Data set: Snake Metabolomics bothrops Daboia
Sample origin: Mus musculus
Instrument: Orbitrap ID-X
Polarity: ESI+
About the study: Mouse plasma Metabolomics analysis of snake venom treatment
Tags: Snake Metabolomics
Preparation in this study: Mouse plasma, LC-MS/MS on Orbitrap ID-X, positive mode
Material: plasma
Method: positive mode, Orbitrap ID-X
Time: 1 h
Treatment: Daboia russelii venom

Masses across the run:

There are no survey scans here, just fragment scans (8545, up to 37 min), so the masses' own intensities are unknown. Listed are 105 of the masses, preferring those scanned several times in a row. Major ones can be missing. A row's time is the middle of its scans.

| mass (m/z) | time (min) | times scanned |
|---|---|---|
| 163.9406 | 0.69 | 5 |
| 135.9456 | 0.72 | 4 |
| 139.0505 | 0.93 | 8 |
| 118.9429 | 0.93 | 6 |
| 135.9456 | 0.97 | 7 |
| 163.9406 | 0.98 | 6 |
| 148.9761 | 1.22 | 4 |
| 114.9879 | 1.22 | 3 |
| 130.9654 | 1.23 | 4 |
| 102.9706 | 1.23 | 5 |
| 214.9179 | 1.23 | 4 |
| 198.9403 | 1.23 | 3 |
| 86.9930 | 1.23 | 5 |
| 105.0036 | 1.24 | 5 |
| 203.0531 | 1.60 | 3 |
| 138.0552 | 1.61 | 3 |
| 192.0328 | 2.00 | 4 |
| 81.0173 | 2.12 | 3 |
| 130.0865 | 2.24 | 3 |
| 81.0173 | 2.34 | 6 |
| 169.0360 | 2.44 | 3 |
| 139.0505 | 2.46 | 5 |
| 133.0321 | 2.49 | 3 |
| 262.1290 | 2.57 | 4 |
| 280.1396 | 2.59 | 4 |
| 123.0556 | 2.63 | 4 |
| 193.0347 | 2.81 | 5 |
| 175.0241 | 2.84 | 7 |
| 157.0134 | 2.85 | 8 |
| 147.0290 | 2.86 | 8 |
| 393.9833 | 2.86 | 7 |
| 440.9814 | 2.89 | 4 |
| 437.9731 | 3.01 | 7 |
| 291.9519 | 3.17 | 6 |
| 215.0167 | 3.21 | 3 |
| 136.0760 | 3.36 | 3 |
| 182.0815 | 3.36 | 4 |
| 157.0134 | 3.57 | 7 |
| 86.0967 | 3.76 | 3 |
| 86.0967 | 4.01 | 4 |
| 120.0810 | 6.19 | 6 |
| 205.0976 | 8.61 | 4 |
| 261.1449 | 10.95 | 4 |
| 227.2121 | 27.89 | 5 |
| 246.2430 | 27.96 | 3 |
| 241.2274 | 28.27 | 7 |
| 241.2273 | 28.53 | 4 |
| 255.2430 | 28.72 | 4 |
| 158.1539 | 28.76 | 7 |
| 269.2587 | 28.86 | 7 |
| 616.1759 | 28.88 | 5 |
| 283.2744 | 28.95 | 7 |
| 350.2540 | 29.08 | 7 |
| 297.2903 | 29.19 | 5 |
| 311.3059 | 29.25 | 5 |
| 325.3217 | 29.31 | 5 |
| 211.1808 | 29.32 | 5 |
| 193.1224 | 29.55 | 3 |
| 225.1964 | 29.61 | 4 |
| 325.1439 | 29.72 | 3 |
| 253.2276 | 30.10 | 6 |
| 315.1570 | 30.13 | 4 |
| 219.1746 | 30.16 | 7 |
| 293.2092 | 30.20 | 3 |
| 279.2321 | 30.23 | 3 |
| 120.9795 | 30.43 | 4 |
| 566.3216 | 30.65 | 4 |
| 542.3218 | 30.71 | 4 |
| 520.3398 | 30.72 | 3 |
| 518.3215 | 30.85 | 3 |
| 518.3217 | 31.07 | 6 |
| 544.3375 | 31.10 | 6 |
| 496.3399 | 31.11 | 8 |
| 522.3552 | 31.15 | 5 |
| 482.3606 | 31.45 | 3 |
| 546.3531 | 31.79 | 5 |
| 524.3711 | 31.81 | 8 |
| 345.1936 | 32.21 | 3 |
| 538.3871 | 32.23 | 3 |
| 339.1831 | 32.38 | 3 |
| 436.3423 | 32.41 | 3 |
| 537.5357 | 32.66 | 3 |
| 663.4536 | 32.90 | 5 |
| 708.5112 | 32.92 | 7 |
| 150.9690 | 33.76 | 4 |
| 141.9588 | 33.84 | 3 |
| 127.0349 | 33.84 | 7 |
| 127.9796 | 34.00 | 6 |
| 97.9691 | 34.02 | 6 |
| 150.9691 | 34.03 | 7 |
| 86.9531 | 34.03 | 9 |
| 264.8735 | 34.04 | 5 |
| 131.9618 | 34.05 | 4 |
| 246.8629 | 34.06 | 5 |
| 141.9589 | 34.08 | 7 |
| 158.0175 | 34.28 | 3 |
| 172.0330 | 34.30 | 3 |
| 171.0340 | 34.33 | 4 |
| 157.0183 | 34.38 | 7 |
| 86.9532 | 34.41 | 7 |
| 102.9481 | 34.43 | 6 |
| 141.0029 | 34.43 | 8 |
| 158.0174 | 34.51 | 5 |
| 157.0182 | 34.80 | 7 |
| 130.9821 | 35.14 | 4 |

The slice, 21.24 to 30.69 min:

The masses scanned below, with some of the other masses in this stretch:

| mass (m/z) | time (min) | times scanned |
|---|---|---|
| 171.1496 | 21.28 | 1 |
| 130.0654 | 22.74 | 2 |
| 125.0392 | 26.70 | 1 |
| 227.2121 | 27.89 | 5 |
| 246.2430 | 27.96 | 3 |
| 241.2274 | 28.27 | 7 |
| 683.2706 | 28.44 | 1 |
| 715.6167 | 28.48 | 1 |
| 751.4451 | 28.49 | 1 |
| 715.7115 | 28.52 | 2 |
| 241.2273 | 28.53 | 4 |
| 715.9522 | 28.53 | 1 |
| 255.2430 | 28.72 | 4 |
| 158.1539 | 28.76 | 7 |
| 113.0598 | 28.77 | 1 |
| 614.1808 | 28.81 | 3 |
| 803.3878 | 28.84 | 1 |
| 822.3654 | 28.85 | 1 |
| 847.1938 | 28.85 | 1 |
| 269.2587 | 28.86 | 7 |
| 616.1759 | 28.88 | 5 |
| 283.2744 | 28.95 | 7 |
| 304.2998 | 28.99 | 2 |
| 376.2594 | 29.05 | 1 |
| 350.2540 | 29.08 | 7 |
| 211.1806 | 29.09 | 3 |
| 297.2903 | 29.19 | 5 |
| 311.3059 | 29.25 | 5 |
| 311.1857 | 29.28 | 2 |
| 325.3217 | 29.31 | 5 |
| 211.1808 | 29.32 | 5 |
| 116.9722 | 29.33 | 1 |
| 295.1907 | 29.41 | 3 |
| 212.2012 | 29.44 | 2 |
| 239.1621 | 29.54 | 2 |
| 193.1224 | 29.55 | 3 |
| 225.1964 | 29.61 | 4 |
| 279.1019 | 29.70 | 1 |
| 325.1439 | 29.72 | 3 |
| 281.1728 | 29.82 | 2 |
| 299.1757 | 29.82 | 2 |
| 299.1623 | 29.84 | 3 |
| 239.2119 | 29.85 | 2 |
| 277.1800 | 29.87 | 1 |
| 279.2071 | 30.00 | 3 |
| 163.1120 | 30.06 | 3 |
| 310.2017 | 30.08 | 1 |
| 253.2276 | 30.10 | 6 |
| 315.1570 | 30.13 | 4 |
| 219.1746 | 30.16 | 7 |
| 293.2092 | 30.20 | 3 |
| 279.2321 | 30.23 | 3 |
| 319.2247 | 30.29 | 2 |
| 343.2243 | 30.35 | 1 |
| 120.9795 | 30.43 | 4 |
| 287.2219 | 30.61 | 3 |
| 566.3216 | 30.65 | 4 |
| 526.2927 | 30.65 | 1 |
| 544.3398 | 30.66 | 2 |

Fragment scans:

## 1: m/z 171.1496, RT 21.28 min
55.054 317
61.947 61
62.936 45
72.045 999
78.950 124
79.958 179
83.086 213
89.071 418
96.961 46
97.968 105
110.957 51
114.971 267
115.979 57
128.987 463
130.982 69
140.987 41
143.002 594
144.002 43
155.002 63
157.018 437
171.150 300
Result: Ion C9H19N2O+, likely [M+H]+ of C9H18N2O; structure open.

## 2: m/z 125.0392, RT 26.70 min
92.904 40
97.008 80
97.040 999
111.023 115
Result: Reads as aluminium adduct ion (AlC2H10O4+).

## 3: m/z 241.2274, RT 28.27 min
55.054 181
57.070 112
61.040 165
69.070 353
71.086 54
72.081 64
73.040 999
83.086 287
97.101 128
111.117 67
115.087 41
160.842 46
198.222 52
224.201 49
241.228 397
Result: Ion C14H29N2O+, likely [M+H]+ of C14H28N2O; structure open.
Candidates for C14H28N2O [M+H]+, with the chance of each: 4-undecylimidazolidin-2-one, CCCCCCCCCCCC1CNC(=O)N1 0.08; 5,5-dipentyl-1,3-diazinan-2-one, CCCCCC1(CCCCC)CNC(=O)NC1 0.07; 4,5,6-tri(propan-2-yl)-1,3-diazepan-2-one, CC(C)C1CNC(=O)NC(C(C)C)C1C(C)C 0.04; CCCCCC1(CCCCC)CCNC(=O)N1 (in silico) 0.03; none of these 0.78
Peaks: 241.228 C14H29N2O+ (precursor); 224.201 C14H26NO+ loss of NH3; 198.222 C13H28N+ loss of HNCO; 115.087 C5H11N2O+; 111.117 C8H15+; 97.101 C7H13+; 83.086 C6H11+; 73.040 C2H5N2O+; 72.081 C4H10N+; 71.086 C5H11+; 69.070 C5H9+; 57.070 C4H9+; 55.054 C4H7+

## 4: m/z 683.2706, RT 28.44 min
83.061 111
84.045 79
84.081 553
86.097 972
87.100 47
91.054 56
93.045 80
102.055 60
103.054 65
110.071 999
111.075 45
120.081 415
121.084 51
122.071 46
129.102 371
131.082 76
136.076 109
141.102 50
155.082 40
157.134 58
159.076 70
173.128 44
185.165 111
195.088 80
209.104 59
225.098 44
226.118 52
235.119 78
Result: No confident formula. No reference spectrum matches.

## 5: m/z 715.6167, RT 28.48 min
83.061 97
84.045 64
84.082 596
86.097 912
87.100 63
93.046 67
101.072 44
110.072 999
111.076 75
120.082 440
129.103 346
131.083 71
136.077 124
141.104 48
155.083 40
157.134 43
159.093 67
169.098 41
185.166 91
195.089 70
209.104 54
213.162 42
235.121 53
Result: No confident formula. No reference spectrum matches.

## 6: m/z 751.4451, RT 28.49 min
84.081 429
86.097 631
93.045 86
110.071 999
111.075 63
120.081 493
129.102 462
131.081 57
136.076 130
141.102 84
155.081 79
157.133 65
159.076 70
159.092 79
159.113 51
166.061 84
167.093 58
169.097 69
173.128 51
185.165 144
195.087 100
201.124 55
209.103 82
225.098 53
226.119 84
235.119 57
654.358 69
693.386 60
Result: No confident formula. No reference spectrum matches.

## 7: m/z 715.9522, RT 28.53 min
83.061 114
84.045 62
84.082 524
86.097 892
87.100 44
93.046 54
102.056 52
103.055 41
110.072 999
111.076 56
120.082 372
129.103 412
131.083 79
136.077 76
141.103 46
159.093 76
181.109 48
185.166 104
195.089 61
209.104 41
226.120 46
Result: No confident formula. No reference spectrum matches.

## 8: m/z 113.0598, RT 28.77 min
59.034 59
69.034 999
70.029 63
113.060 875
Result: Ion C6H9O2+, likely [M+H]+ of C6H8O2; structure open.
Peaks: 113.060 C6H9O2+ (precursor); 69.034 C4H5O+ loss of C2H4O

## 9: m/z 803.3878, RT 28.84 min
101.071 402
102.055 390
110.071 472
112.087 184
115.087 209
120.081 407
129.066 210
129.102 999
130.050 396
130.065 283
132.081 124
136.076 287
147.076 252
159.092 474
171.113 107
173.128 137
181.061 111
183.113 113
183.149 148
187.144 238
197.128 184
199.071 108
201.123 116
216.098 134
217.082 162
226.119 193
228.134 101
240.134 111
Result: Ion formula probably C44H51N8O7+.
Peaks: 240.134 C11H18N3O3+; 228.134 C10H18N3O3+; 226.119 C10H16N3O3+; 217.082 C8H13N2O5+; 216.098 C8H14N3O4+; 201.123 C9H17N2O3+; 199.071 C8H11N2O4+; 197.128 C10H17N2O2+; 187.144 C9H19N2O2+; 183.149 C10H19N2O+; 183.113 C9H15N2O2+; 181.061 C8H9N2O3+; 173.128 C8H17N2O2+; 171.113 C8H15N2O2+; 159.092 C10H11N2+; 147.076 C5H11N2O3+; 136.076 C8H10NO+; 132.081 C9H10N+; 130.065 C9H8N+; 130.050 C5H8NO3+; 129.102 C6H13N2O+; 129.066 C5H9N2O2+; 120.081 C8H10N+; 115.087 C5H11N2O+; 112.087 C5H10N3+; 110.071 C5H8N3+; 102.055 C4H8NO2+; 101.071 C4H9N2O+

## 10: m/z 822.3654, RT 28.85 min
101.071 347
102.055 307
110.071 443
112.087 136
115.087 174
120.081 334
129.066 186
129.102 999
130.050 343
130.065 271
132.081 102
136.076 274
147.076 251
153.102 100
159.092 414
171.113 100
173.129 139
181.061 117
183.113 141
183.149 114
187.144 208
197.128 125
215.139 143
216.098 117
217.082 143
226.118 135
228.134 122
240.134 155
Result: No confident formula. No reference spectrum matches.

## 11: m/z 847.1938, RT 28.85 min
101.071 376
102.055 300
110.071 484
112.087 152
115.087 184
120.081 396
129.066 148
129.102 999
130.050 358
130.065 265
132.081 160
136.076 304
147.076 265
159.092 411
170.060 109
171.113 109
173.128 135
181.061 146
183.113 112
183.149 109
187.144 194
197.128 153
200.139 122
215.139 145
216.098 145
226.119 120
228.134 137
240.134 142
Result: No confident formula. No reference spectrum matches.

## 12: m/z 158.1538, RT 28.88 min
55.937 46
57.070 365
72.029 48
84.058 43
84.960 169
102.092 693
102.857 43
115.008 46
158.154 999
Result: Ion C9H20NO+, likely [M+H]+ of C9H19NO; structure open. This scan alone may not settle the call.
Candidates for C9H19NO [M+H]+, with the chance of each: N,N-dibutylformamide, CCCCN(C=O)CCCC 0.36; N-tert-butyl-2,2-dimethylpropanamide, CC(C)(C)NC(=O)C(C)(C)C 0.07; none of these 0.57
Peaks: 158.154 C9H20NO+ (precursor); 102.092 C5H12NO+ loss of C4H8; 57.070 C4H9+

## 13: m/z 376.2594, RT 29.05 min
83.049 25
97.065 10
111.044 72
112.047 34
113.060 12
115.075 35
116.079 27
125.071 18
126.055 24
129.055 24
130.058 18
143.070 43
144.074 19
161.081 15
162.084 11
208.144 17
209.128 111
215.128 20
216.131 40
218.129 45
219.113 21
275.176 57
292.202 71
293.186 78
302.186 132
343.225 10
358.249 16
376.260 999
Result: Ion formula probably C21H34N3O3+.
Peaks: 376.260 C21H34N3O3+ (precursor); 358.249 C21H32N3O2+ loss of H2O; 302.186 C17H24N3O2+ loss of C4H10O; 293.186 C16H25N2O3+ loss of C5H9N; 292.202 C16H26N3O2+ loss of C5H8O; 275.176 C16H23N2O2+; 219.113 C12H15N2O2+; 218.129 C12H16N3O+; 209.128 C11H17N2O2+; 208.144 C11H18N3O+; 143.070 C7H11O3+; 129.055 C6H9O3+; 126.055 C6H8NO2+; 125.071 C6H9N2O+; 115.075 C6H11O2+; 113.060 C6H9O2+; 111.044 C6H7O2+; 97.065 C6H9O+; 83.049 C5H7O+

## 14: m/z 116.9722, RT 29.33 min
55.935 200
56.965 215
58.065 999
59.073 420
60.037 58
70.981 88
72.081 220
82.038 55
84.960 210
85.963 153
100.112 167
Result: No confident formula. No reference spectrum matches.

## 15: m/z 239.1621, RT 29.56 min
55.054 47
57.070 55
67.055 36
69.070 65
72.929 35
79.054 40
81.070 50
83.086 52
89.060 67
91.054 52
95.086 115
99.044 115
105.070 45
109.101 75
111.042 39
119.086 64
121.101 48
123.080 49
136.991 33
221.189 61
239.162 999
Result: Ion C12H24NaO3+, likely [M+Na]+ of C12H24O3; structure open.
Candidates for C12H24O3 [M+Na]+, with the chance of each: 12-Hydroxy lauric acid, O=C(O)CCCCCCCCCCCO 0.05; 3-hydroxylauric acid, CCCCCCCCCC(O)CC(=O)O 0.04; 2-hydroxyoctyl butanoate, CCCCCCC(O)COC(=O)CCC 0.03; none of these 0.88
Peaks: 239.162 C12H24NaO3+ (precursor); 123.080 C8H11O+; 121.101 C9H13+; 119.086 C9H11+; 111.042 C4H8NaO2+; 109.101 C8H13+; 105.070 C8H9+; 99.044 C5H7O2+; 95.086 C7H11+; 91.054 C7H7+; 83.086 C6H11+; 81.070 C6H9+; 79.054 C6H7+; 69.070 C5H9+; 67.055 C5H7+; 57.070 C4H9+; 55.054 C4H7+

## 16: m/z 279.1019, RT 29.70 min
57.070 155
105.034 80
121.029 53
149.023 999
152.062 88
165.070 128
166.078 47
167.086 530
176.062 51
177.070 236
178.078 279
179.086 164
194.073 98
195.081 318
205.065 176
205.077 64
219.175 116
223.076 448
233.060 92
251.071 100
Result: Ion formula probably C18H15O3+.
Peaks: 251.071 C16H11O3+ loss of C2H4; 233.060 C16H9O2+ loss of C2H6O; 223.076 C15H11O2+ loss of C3H4O; 205.065 C15H9O+ loss of C3H6O2; 195.081 C14H11O+ loss of C4H4O2; 179.086 C14H11+; 178.078 C14H10+•; 177.070 C14H9+; 167.086 C13H11+; 165.070 C13H9+; 149.023 C8H5O3+; 121.029 C7H5O2+; 105.034 C7H5O+

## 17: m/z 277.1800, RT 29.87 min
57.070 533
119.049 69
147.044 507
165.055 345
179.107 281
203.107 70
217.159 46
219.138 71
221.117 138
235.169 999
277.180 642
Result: Composition C17H25O3+; not identified further.
Peaks: 277.180 C17H25O3+ (precursor); 235.169 C15H23O2+ loss of C2H2O; 221.117 C13H17O3+ loss of C4H8; 219.138 C14H19O2+ loss of C3H6O; 217.159 C15H21O+ loss of C2H4O2; 203.107 C13H15O2+ loss of C4H10O; 179.107 C11H15O2+ loss of C6H10O; 165.055 C9H9O3+; 147.044 C9H7O2+; 119.049 C8H7O+; 57.070 C4H9+

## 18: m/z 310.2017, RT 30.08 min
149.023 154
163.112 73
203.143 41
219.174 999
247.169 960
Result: Composition C17H28NO4+; not identified further.
Peaks: 247.169 C16H23O2+ loss of CH5NO2; 219.174 C15H23O+ loss of C2H5NO3; 203.143 C14H19O+; 163.112 C11H15O+; 149.023 C8H5O3+

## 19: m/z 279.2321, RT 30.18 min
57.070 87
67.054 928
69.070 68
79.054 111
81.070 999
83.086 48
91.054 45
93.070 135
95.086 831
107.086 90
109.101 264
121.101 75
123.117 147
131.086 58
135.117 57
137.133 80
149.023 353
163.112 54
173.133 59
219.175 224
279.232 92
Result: Composition C18H31O2+; not identified further. Class: Fatty Acyls.
Peaks: 279.232 C18H31O2+ (precursor); 219.175 C15H23O+ loss of C3H8O; 163.112 C11H15O+; 137.133 C10H17+; 135.117 C10H15+; 131.086 C10H11+; 123.117 C9H15+; 121.101 C9H13+; 109.101 C8H13+; 107.086 C8H11+; 95.086 C7H11+; 93.070 C7H9+; 91.054 C7H7+; 83.086 C6H11+; 81.070 C6H9+; 79.054 C6H7+; 69.070 C5H9+; 67.054 C5H7+; 57.070 C4H9+

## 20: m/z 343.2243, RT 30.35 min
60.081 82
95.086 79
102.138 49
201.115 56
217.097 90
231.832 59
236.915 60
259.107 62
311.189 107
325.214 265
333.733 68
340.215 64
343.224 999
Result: Precursor loses H2O to 325.214. No confident formula. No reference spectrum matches.

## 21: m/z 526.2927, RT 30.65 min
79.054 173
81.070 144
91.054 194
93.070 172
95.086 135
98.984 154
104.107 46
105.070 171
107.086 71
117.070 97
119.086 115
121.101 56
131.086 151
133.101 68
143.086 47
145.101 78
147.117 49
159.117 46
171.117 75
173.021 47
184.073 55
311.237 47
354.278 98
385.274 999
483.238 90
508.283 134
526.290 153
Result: Composition C27H45NO7P+; not identified further.
Peaks: 526.290 C27H45NO7P+ (precursor); 508.283 C27H43NO6P+ loss of H2O; 385.274 C25H37O3+; 311.237 C22H31O+; 184.073 C5H15NO4P+; 173.021 C3H10O6P+; 171.117 C13H15+; 159.117 C12H15+; 147.117 C11H15+; 145.101 C11H13+; 143.086 C11H11+; 133.101 C10H13+; 131.086 C10H11+; 121.101 C9H13+; 119.086 C9H11+; 117.070 C9H9+; 107.086 C8H11+; 105.070 C8H9+; 104.107 C5H14NO+; 98.984 H4O4P+; 95.086 C7H11+; 93.070 C7H9+; 91.054 C7H7+; 81.070 C6H9+; 79.054 C6H7+

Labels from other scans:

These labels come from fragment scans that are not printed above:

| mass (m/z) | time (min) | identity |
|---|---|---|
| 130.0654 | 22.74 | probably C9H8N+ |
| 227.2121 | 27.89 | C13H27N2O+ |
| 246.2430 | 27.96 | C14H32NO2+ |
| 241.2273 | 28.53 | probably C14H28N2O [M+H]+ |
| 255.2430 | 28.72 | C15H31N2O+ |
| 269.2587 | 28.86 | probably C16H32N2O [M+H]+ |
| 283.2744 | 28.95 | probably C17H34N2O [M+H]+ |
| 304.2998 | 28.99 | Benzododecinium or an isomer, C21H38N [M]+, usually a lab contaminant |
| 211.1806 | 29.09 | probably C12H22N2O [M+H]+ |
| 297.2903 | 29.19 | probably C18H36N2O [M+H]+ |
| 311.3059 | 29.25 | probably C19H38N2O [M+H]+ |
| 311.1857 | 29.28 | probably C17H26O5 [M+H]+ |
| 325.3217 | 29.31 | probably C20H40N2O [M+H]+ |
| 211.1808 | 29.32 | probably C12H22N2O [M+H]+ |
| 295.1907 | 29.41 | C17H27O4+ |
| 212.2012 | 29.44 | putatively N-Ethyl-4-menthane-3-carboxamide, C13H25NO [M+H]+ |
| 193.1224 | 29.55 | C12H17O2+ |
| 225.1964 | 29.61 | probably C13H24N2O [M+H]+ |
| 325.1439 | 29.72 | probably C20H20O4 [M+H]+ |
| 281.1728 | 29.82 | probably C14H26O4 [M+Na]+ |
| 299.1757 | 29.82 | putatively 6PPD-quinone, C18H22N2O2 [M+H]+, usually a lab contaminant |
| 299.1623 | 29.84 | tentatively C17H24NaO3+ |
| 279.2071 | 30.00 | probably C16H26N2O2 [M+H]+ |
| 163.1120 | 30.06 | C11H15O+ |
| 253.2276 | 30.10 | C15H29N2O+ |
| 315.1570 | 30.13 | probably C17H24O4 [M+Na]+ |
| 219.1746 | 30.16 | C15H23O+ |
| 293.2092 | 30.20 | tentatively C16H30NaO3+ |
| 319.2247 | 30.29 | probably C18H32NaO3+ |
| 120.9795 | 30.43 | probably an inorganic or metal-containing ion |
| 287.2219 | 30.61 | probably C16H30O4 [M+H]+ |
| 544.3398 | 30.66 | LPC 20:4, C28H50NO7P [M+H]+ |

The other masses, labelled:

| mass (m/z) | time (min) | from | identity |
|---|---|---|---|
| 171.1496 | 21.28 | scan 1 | probably C9H18N2O [M+H]+ |
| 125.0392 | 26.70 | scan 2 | probably an aluminium adduct ion |
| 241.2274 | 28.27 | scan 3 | probably C14H28N2O [M+H]+ |
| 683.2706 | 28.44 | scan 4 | unlabelled |
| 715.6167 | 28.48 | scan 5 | unlabelled |
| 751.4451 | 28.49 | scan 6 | unlabelled |
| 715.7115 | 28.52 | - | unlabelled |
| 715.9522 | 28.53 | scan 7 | unlabelled |
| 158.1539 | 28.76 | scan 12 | probably C9H19NO [M+H]+ |
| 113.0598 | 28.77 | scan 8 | probably C6H8O2 [M+H]+ |
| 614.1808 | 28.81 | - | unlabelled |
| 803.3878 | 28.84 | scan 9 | tentatively C44H51N8O7+ |
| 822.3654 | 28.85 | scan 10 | unlabelled |
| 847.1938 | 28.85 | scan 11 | unlabelled |
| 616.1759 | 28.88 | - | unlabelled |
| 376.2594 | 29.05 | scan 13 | tentatively C21H34N3O3+ |
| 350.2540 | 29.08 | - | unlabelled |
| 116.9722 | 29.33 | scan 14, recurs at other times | unlabelled (perhaps background, or a peak's tail) |
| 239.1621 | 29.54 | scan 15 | probably C12H24O3 [M+Na]+ |
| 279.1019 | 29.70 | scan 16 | tentatively C18H15O3+ |
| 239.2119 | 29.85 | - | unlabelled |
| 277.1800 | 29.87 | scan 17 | C17H25O3+ |
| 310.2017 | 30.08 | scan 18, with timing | probably [M+NH4]+ of the molecule that gives 315.1570 (C17H24O4) |
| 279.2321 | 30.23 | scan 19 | C18H31O2+ |
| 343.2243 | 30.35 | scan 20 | unlabelled |
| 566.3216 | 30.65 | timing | probably [M+Na]+ of the molecule that gives 544.3398 (LPC 20:4) |
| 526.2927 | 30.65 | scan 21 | C27H45NO7P+ |

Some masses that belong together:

- At 30.13 min, 2 masses probably come from one molecule, C17H24O4: 315.1570 [M+Na]+ and 310.2017 [M+NH4]+.
- At 30.66 min, 2 masses probably come from one molecule, LPC 20:4 (C28H50NO7P): 544.3398 [M+H]+ and 566.3216 [M+Na]+.